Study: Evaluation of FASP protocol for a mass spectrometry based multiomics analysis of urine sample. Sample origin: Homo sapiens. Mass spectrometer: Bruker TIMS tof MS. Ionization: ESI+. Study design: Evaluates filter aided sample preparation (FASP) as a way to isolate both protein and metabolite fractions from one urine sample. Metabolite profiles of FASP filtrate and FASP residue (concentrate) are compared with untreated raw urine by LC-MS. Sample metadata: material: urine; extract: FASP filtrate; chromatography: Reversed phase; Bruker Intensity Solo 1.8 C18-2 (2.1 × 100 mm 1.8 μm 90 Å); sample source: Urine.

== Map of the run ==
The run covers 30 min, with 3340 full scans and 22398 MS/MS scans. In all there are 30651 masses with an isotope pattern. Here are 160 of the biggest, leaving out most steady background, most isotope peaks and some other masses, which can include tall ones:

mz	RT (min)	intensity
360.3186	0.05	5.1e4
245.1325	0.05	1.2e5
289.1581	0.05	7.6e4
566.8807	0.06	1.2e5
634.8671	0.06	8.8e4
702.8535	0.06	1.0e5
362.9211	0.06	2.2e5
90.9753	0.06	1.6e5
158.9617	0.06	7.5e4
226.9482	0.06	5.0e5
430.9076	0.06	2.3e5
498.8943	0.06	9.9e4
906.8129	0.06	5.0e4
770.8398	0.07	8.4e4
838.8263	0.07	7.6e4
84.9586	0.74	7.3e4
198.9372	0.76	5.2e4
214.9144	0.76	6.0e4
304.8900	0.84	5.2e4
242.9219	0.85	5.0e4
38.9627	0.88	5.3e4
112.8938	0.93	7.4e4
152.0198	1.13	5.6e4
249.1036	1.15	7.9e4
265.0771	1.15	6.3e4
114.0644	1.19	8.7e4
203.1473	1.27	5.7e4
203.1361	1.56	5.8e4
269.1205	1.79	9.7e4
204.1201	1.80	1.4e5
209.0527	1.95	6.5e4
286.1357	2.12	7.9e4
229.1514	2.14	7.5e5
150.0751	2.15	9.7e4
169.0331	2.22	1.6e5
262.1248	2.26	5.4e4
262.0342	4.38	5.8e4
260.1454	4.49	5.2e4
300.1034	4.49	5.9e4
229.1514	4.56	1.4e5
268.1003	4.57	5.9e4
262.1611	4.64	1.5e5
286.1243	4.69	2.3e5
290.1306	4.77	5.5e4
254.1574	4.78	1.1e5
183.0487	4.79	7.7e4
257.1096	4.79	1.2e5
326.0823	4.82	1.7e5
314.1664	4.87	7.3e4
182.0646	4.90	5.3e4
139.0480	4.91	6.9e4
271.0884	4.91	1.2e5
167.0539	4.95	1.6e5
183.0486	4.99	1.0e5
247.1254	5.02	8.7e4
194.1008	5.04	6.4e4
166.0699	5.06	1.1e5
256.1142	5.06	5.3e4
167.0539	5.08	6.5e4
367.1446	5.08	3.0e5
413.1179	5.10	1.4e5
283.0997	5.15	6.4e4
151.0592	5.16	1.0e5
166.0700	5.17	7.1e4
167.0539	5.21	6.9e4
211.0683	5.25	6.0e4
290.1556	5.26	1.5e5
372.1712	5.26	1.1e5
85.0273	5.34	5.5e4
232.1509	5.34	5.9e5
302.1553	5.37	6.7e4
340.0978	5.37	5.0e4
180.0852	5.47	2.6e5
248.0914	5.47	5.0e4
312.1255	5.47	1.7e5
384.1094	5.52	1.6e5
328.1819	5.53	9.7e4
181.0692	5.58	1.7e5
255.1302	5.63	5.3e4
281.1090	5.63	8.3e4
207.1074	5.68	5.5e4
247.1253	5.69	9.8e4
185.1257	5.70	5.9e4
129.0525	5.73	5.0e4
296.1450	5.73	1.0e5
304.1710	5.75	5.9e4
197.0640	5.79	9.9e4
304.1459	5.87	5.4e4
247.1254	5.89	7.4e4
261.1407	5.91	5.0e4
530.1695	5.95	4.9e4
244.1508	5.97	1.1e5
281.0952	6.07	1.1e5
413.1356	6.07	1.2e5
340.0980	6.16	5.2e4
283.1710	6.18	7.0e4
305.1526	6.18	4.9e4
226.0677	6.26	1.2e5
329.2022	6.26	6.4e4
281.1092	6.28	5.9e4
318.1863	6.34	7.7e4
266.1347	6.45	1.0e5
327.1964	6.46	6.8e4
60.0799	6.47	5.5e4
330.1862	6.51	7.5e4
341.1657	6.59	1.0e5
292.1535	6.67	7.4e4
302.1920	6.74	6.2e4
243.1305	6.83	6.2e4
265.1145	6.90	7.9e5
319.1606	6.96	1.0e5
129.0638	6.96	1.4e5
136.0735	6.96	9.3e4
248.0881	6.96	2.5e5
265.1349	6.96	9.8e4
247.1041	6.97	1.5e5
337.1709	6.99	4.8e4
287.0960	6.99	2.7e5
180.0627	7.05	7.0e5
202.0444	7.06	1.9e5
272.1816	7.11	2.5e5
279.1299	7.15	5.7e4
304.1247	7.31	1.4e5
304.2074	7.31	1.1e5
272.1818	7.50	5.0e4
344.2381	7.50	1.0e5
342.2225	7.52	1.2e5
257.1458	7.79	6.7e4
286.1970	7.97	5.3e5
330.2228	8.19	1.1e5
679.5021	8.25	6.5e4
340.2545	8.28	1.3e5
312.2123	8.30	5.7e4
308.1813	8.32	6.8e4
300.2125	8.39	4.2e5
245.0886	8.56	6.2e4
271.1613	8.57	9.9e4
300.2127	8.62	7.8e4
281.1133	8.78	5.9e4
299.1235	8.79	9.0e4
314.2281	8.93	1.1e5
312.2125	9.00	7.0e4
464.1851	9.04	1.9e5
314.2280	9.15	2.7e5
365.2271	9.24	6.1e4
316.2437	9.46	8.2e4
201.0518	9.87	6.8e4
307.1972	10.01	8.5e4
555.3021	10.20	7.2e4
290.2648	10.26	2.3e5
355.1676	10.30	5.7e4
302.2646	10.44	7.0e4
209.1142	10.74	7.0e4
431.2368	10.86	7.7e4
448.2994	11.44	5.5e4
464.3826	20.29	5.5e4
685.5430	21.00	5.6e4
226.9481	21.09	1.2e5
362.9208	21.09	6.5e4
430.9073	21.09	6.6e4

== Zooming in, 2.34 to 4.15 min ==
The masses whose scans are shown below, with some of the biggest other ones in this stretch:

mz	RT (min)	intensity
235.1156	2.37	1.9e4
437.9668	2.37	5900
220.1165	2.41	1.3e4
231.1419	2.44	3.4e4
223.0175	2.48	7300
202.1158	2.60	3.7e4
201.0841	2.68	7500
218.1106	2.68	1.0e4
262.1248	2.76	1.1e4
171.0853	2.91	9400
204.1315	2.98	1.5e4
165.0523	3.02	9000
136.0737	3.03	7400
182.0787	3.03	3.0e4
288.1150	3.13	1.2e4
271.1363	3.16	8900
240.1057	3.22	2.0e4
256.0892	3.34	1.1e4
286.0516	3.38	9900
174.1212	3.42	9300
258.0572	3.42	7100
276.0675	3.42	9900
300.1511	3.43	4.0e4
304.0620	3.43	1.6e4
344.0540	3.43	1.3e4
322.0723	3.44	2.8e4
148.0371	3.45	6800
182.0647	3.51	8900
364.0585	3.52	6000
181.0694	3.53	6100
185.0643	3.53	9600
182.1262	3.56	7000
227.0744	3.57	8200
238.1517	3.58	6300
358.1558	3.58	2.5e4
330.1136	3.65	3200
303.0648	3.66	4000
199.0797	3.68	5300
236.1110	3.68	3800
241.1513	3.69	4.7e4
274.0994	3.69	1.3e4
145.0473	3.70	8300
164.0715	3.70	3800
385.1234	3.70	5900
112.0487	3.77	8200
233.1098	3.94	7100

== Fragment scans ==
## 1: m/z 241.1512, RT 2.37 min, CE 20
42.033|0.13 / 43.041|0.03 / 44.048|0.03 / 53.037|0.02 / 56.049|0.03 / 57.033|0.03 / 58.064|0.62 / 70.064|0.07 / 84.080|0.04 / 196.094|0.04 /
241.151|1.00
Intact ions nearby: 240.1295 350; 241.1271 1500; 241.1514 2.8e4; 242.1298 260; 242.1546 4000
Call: Tentative composition C12H21N2O3+.
Fragment ions: 42.033 = C2H4N+; 44.048 = C2H6N+; 56.049 = C3H6N+; 57.033 = C3H5O+; 58.064 = C3H8N+; 70.064 = C4H8N+; 84.080 = C5H10N+; 196.094 = C10H14NO3+ (C2H7N lost); 241.151 = C12H21N2O3+ precursor

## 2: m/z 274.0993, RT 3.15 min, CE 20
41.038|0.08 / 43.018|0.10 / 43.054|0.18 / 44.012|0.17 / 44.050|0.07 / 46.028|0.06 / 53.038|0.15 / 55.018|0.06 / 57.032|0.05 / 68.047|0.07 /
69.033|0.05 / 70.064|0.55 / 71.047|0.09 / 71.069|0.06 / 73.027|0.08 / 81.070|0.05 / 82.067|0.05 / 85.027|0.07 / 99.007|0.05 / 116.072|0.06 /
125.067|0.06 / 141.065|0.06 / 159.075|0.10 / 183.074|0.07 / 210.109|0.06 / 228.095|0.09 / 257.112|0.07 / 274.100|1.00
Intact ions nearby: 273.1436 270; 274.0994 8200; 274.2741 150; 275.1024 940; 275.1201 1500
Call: Precursor loses CH2O2 to 228.095. Fragments with one fitting formula: 116.072 C5H10NO2+, 81.070 C6H9+, 73.027 C3H5O2+, 70.064 C4H8N+, 57.032 C3H5O+, 55.018 C3H3O+, 44.050 C2H6N+, 43.054 C3H7+, 43.018 C2H3O+, 41.038 C3H5+. Possible markers: 70.064 (proline immonium). Ranked ion formulas (unconfirmed): C10H16N3O6+, score 0.49. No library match.

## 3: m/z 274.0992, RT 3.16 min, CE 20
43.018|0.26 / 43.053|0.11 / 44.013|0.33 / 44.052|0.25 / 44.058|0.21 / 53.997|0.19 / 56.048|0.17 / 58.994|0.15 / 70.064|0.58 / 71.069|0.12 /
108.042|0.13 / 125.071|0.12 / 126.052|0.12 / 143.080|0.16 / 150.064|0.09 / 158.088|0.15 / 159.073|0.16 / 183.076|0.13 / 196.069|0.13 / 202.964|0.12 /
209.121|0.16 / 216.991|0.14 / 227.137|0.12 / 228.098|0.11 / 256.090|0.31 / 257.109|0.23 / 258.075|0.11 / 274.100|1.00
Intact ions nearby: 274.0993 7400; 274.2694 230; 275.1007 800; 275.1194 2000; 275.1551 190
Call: Precursor loses H2O to 256.090. Fragments with one fitting formula: 70.064 C4H8N+, 56.048 C3H6N+, 43.053 C3H7+, 43.018 C2H3O+. Possible markers: 70.064 (proline immonium). Ranked ion formulas (unconfirmed): C10H16N3O6+, score 0.28. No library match.

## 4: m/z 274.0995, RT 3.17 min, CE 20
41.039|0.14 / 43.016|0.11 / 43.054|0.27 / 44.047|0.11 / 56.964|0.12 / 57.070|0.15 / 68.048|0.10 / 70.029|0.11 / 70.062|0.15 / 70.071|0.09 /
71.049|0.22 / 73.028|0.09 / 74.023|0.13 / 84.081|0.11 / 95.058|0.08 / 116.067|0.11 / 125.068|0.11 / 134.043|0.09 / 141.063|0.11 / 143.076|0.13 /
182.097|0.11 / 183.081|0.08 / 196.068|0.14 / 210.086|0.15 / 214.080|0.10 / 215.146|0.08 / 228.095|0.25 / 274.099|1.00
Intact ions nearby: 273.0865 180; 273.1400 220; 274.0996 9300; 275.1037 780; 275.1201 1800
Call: Precursor loses CH2O2 to 228.095, C2H4O2 to 214.080, CH2O2 + H2O to 210.086. Fragments with one fitting formula: 84.081 C5H10N+, 74.023 C2H4NO2+, 73.028 C3H5O2+, 70.029 C3H4NO+, 57.070 C4H9+, 43.054 C3H7+, 43.016 C2H3O+, 41.039 C3H5+. Possible markers: 84.081 (lysine or pipecolate immonium). Ranked ion formulas (unconfirmed): C10H16N3O6+, score 0.21. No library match.

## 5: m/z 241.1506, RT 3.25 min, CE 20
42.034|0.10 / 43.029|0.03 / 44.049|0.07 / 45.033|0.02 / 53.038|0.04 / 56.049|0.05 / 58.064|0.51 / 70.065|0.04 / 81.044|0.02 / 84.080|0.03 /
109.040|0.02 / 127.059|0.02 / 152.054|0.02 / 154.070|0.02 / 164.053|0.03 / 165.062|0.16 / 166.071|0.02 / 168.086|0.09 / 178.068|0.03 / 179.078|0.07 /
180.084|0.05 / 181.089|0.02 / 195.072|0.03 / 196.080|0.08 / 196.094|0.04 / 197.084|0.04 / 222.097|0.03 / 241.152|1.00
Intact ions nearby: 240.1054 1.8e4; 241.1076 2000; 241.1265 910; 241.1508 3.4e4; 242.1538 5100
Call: Tentative composition C12H21N2O3+. This scan alone may not settle the call.
Fragment ions: 42.034 = C2H4N+; 44.049 = C2H6N+; 53.038 = C4H5+; 56.049 = C3H6N+; 58.064 = C3H8N+; 70.065 = C4H8N+; 84.080 = C5H10N+; 109.040 = C5H5N2O+; 196.094 = C10H14NO3+ (C2H7N lost); 241.152 = C12H21N2O3+ precursor

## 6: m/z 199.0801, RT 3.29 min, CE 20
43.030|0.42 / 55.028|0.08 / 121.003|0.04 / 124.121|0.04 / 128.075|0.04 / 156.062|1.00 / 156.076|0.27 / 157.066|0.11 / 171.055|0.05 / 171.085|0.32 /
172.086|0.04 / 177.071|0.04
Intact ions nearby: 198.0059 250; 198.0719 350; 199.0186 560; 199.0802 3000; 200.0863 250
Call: Likely formula C7H10N4O3 ([M+H]+, ion C7H11N4O3+).
Fragment ions: 55.028 = C2H3N2+; 156.076 = C6H10N3O2+ (HNCO lost); 171.085 = C6H11N4O2+ (CO lost)
Chance of each structure for C7H10N4O3 [M+H]+: N-(2-amino-4,6-dimethoxypyrimidin-5-yl)formamide, COc1nc(N)nc(OC)c1NC=O 10%; 6-Amino-5-(N-methylformylamino)-1-methyluracil, CN(C=O)c1c(N)n(C)c(=O)[nH]c1=O 3%; something else 87%

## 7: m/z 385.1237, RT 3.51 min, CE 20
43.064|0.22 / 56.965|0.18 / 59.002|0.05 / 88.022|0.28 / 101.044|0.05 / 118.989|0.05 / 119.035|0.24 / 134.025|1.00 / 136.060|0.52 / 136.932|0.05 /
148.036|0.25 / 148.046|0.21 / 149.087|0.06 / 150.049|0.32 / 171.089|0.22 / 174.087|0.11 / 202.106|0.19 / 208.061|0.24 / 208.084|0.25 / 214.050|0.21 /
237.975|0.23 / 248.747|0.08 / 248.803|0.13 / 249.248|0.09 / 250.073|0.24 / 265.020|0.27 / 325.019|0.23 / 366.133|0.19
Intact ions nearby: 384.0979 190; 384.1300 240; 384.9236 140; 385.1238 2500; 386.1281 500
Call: [M+H]+ of C14H20N6O5S; best candidate, uncertain: S-adenosylhomocysteine, Nc1ncnc2c1ncn2C1OC(CSCCC(N)C(=O)O)C(O)C1O. Likely class: 5'-deoxyribonucleosides.
Fragment ions: 88.022 = C3H6NS+; 118.989 = C2H3N2O2S+; 134.025 = C4H8NO2S+; 171.089 = C11H11N2+; 174.087 = C6H12N3O3+
Chance of each structure for C14H20N6O5S [M+H]+: S-adenosylhomocysteine, Nc1ncnc2c1ncn2C1OC(CSCCC(N)C(=O)O)C(O)C1O 61%; Nc1ncnc2c1ncn2C1OC(C(S)CCC(N)C(=O)O)C(O)C1O 5%; something else 34%

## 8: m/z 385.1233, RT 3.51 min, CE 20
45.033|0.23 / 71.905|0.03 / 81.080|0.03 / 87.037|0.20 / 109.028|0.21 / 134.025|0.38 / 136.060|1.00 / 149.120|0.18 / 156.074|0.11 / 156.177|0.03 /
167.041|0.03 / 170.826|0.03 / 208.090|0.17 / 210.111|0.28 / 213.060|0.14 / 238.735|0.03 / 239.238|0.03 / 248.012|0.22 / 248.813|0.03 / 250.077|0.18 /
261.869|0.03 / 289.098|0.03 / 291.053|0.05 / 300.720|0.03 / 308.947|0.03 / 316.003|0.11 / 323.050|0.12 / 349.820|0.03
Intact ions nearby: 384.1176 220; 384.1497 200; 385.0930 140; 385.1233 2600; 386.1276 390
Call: [M+H]+ of C14H20N6O5S; best candidate, uncertain: S-adenosylhomocysteine, Nc1ncnc2c1ncn2C1OC(CSCCC(N)C(=O)O)C(O)C1O. Likely class: 5'-deoxyribonucleosides.
Fragment ions: 45.033 = C2H5O+; 109.028 = C6H5O2+; 210.111 = C11H16NO3+; 213.060 = C7H9N4O4+; 250.077 = C10H12N5OS+; 291.053 = C12H11N4O3S+
Chance of each structure for C14H20N6O5S [M+H]+: S-adenosylhomocysteine, Nc1ncnc2c1ncn2C1OC(CSCCC(N)C(=O)O)C(O)C1O 61%; Nc1ncnc2c1ncn2C1OC(C(S)CCC(N)C(=O)O)C(O)C1O 4%; something else 35%

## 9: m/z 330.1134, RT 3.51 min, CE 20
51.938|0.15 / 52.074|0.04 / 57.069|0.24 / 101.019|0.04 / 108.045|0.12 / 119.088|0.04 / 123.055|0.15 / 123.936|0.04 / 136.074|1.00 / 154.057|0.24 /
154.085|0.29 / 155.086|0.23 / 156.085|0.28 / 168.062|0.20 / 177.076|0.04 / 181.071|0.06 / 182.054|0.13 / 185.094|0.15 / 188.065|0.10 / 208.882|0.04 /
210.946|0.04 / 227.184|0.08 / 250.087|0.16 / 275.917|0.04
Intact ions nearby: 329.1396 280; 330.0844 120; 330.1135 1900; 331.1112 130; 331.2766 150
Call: Precursor loses C6H10O5 to 168.062, C6H8O6 to 154.085. Fragments with one fitting formula: 57.069 C4H9+. Formula: undetermined. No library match.

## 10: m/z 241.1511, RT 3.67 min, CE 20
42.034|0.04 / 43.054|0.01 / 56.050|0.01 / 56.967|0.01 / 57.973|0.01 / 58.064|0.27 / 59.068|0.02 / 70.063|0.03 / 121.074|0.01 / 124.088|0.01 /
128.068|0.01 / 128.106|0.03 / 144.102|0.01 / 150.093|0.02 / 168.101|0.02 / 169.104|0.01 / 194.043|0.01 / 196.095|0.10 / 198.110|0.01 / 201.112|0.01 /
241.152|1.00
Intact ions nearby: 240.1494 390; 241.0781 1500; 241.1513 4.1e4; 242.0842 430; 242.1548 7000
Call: The ion is C12H21N2O3+. Likely class: Carboxylic acids and derivatives.
Fragment ions: 42.034 = C2H4N+; 43.054 = C3H7+; 56.050 = C3H6N+; 58.064 = C3H8N+; 70.063 = C4H8N+; 128.106 = C7H14NO+; 144.102 = C7H14NO2+ (C5H7NO lost); 168.101 = C9H14NO2+ (C3H7NO lost); 196.095 = C10H14NO3+ (C2H7N lost); 198.110 = C10H16NO3+ (C2H5N lost); 241.152 = C12H21N2O3+ precursor

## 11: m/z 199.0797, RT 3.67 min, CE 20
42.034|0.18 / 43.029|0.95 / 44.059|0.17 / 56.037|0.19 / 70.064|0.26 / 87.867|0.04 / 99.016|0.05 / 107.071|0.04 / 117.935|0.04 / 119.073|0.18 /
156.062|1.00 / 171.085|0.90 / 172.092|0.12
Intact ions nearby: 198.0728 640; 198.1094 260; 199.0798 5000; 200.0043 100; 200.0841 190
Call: Likely formula C7H10N4O3 ([M+H]+, ion C7H11N4O3+).
Fragment ions: 42.034 = C2H4N+; 70.064 = C4H8N+; 171.085 = C6H11N4O2+ (CO lost)
Chance of each structure for C7H10N4O3 [M+H]+: N-(2-amino-4,6-dimethoxypyrimidin-5-yl)formamide, COc1nc(N)nc(OC)c1NC=O 10%; 6-Amino-5-(N-methylformylamino)-1-methyluracil, CN(C=O)c1c(N)n(C)c(=O)[nH]c1=O 3%; something else 87%

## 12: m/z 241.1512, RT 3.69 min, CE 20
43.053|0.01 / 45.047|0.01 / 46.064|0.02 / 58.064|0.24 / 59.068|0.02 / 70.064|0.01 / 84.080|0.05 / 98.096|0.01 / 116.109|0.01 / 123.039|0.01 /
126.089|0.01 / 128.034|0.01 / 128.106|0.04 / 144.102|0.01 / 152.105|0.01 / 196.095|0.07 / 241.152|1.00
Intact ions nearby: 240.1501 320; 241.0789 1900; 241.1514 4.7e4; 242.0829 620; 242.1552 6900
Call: The ion is C12H21N2O3+. Likely class: Carboxylic acids and derivatives.
Fragment ions: 43.053 = C3H7+; 46.064 = C2H8N+; 58.064 = C3H8N+; 70.064 = C4H8N+; 84.080 = C5H10N+; 128.034 = C5H6NO3+; 128.106 = C7H14NO+; 144.102 = C7H14NO2+ (C5H7NO lost); 196.095 = C10H14NO3+ (C2H7N lost); 241.152 = C12H21N2O3+ precursor

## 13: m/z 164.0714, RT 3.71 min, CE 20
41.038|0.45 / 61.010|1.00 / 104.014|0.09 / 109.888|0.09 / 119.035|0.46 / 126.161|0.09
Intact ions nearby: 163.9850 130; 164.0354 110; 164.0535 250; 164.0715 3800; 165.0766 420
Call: The ion is C6H14NO2S+. Likely class: Carboxylic acids and derivatives. This scan alone may not settle the call.
Fragment ions: 41.038 = C3H5+; 61.010 = C2H5S+; 104.014 = C3H6NOS+ (C3H8O lost)

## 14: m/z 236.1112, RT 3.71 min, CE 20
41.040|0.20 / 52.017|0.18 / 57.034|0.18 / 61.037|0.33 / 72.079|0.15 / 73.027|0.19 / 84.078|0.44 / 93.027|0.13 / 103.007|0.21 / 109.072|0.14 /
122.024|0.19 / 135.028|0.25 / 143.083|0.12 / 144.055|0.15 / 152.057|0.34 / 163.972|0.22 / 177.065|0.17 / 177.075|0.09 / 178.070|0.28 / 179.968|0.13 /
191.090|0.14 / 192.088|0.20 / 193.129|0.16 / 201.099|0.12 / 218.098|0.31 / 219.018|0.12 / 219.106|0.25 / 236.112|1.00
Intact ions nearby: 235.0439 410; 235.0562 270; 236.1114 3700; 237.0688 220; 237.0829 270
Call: Precursor loses CH3NO to 191.090. Fragments with one fitting formula: 73.027 C3H5O2+, 72.079 C4H10N+, 57.034 C3H5O+, 52.017 C3H2N+, 41.040 C3H5+. Formula: undetermined. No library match.

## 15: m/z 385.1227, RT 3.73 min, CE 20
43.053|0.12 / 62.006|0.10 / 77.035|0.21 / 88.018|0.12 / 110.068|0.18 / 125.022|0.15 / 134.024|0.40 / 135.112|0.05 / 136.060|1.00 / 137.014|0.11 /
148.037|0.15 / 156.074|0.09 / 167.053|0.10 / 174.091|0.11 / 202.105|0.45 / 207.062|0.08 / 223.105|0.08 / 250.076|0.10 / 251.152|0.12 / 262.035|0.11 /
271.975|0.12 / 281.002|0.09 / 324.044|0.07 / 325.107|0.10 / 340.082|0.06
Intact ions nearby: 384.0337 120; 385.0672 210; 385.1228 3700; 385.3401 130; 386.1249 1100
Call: [M+H]+ of C14H20N6O5S; best candidate, uncertain: S-adenosylhomocysteine, Nc1ncnc2c1ncn2C1OC(CSCCC(N)C(=O)O)C(O)C1O.
Fragment ions: 43.053 = C3H7+; 62.006 = CH4NS+; 134.024 = C7H4NO2+; 135.112 = C5H15N2O2+; 174.091 = C11H12NO+; 251.152 = C12H19N4O2+; 325.107 = C12H17N6O3S+ (C2H4O2 lost)
Chance of each structure for C14H20N6O5S [M+H]+: S-adenosylhomocysteine, Nc1ncnc2c1ncn2C1OC(CSCCC(N)C(=O)O)C(O)C1O 61%; something else 39%

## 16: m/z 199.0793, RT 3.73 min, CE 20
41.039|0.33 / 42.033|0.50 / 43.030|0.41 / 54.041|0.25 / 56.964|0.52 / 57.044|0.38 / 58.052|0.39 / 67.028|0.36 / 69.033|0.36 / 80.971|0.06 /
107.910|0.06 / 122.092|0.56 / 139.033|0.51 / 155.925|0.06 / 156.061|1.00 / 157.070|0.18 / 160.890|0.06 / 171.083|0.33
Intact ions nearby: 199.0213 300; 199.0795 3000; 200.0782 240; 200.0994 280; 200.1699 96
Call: The ion is C7H11N4O3+. This scan alone may not settle the call.

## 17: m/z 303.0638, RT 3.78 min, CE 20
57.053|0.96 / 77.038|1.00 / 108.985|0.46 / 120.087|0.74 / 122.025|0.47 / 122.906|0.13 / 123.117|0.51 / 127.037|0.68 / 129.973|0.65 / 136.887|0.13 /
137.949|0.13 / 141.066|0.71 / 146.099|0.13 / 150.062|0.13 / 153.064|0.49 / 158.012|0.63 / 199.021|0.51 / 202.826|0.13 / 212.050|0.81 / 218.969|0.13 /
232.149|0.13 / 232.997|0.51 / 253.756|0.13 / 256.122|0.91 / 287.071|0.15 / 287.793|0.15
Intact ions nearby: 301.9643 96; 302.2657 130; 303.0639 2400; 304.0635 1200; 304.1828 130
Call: Tentative composition C11H15N2O6S+. Another ion of the same compound would help confirm this.
Fragment ions: 77.038 = C6H5+; 108.985 = C4HN2S+; 122.025 = C3H8NO2S+; 123.117 = C9H15+; 127.037 = C6H7O3+; 137.949 = CNO5S+; 141.066 = C6H9N2O2+; 153.064 = C7H9N2O2+; 158.012 = C2H8NO5S+; 199.021 = C8H7O6+; 218.969 = C5H3N2O6S+ (C6H12 lost)

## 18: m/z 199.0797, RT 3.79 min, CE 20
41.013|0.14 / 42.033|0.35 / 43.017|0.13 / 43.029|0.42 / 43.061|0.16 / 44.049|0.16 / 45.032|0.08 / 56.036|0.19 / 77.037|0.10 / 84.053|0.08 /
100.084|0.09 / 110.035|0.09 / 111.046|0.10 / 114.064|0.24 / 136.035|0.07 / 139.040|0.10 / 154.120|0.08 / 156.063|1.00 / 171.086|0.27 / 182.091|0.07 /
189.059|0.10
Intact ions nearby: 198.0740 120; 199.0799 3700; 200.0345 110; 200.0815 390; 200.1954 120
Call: Likely formula C7H10N4O3 ([M+H]+, ion C7H11N4O3+). This scan alone may not settle the call.
Fragment ions: 42.033 = C2H4N+; 43.017 = C2H3O+; 44.049 = C2H6N+; 110.035 = C4H4N3O+ (C3H7NO2 lost); 114.064 = C4H8N3O+ (C3H3NO2 lost); 171.086 = C6H11N4O2+ (CO lost)
Chance of each structure for C7H10N4O3 [M+H]+: N-(2-amino-4,6-dimethoxypyrimidin-5-yl)formamide, COc1nc(N)nc(OC)c1NC=O 9%; 6-Amino-5-(N-methylformylamino)-1-methyluracil, CN(C=O)c1c(N)n(C)c(=O)[nH]c1=O 3%; something else 88%

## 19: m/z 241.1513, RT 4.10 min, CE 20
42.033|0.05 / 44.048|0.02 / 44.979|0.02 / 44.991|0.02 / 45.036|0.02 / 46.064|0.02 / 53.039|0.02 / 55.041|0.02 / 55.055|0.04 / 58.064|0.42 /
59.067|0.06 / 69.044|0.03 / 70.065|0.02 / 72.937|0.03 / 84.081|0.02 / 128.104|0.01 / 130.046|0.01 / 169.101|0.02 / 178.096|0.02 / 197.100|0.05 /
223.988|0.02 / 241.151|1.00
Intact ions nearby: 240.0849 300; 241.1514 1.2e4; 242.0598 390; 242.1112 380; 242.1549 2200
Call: Tentative composition C12H21N2O3+.
Fragment ions: 42.033 = C2H4N+; 44.048 = C2H6N+; 46.064 = C2H8N+; 55.055 = C4H7+; 58.064 = C3H8N+; 69.044 = C3H5N2+; 70.065 = C4H8N+; 241.151 = C12H21N2O3+ precursor

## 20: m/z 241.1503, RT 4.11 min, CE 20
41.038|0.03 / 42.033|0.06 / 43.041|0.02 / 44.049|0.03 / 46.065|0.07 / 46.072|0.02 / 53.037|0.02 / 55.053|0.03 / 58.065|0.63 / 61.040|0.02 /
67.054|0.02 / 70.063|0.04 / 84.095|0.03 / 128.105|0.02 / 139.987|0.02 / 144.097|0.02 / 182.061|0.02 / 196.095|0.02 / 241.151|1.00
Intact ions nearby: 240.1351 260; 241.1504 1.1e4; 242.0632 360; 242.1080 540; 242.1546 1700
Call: Tentative composition C12H21N2O3+.
Fragment ions: 41.038 = C3H5+; 42.033 = C2H4N+; 44.049 = C2H6N+; 46.065 = C2H8N+; 55.053 = C4H7+; 58.065 = C3H8N+; 70.063 = C4H8N+; 241.151 = C12H21N2O3+ precursor

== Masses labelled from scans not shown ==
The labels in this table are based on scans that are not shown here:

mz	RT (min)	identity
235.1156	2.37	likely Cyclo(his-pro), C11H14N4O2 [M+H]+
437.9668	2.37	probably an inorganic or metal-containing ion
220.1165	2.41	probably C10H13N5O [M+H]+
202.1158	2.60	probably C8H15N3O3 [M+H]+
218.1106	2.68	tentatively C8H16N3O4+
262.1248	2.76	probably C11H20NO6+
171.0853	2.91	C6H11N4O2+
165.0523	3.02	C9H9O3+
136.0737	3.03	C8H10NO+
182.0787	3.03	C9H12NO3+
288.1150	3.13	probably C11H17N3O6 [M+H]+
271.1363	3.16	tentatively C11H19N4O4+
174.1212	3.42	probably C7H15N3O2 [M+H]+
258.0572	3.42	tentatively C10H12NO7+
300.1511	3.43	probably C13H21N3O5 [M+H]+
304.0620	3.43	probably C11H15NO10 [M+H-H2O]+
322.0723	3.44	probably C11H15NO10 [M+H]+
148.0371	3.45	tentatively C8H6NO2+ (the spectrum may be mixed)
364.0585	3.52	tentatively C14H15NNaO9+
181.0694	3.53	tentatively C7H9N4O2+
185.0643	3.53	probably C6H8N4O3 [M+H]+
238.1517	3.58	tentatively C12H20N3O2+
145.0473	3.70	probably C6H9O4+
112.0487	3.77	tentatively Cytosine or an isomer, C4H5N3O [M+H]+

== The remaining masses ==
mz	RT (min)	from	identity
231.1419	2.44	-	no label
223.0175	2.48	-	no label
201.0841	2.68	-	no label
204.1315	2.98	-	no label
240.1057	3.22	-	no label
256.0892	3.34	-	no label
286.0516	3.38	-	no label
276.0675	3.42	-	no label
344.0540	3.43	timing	probably [M+Na]+ of the molecule that gives 322.0723 (C11H15NO10)
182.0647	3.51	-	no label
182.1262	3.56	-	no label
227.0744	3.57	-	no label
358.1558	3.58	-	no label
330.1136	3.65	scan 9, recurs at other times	no label (perhaps background, or a peak's tail)
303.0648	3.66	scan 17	tentatively C11H15N2O6S+
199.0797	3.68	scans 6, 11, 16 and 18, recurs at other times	probably C7H10N4O3 [M+H]+ (perhaps background, or a peak's tail)
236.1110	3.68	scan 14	no label
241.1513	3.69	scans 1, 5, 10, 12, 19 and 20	tentatively C12H21N2O3+
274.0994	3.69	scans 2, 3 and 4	no label
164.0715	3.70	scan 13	probably C6H14NO2S+
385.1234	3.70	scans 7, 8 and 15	tentatively S-adenosylhomocysteine, C14H20N6O5S [M+H]+
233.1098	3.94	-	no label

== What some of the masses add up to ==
- At 3.44 min, 2 masses probably come from one molecule, C11H15NO10: 322.0723 [M+H]+ and 344.0540 [M+Na]+.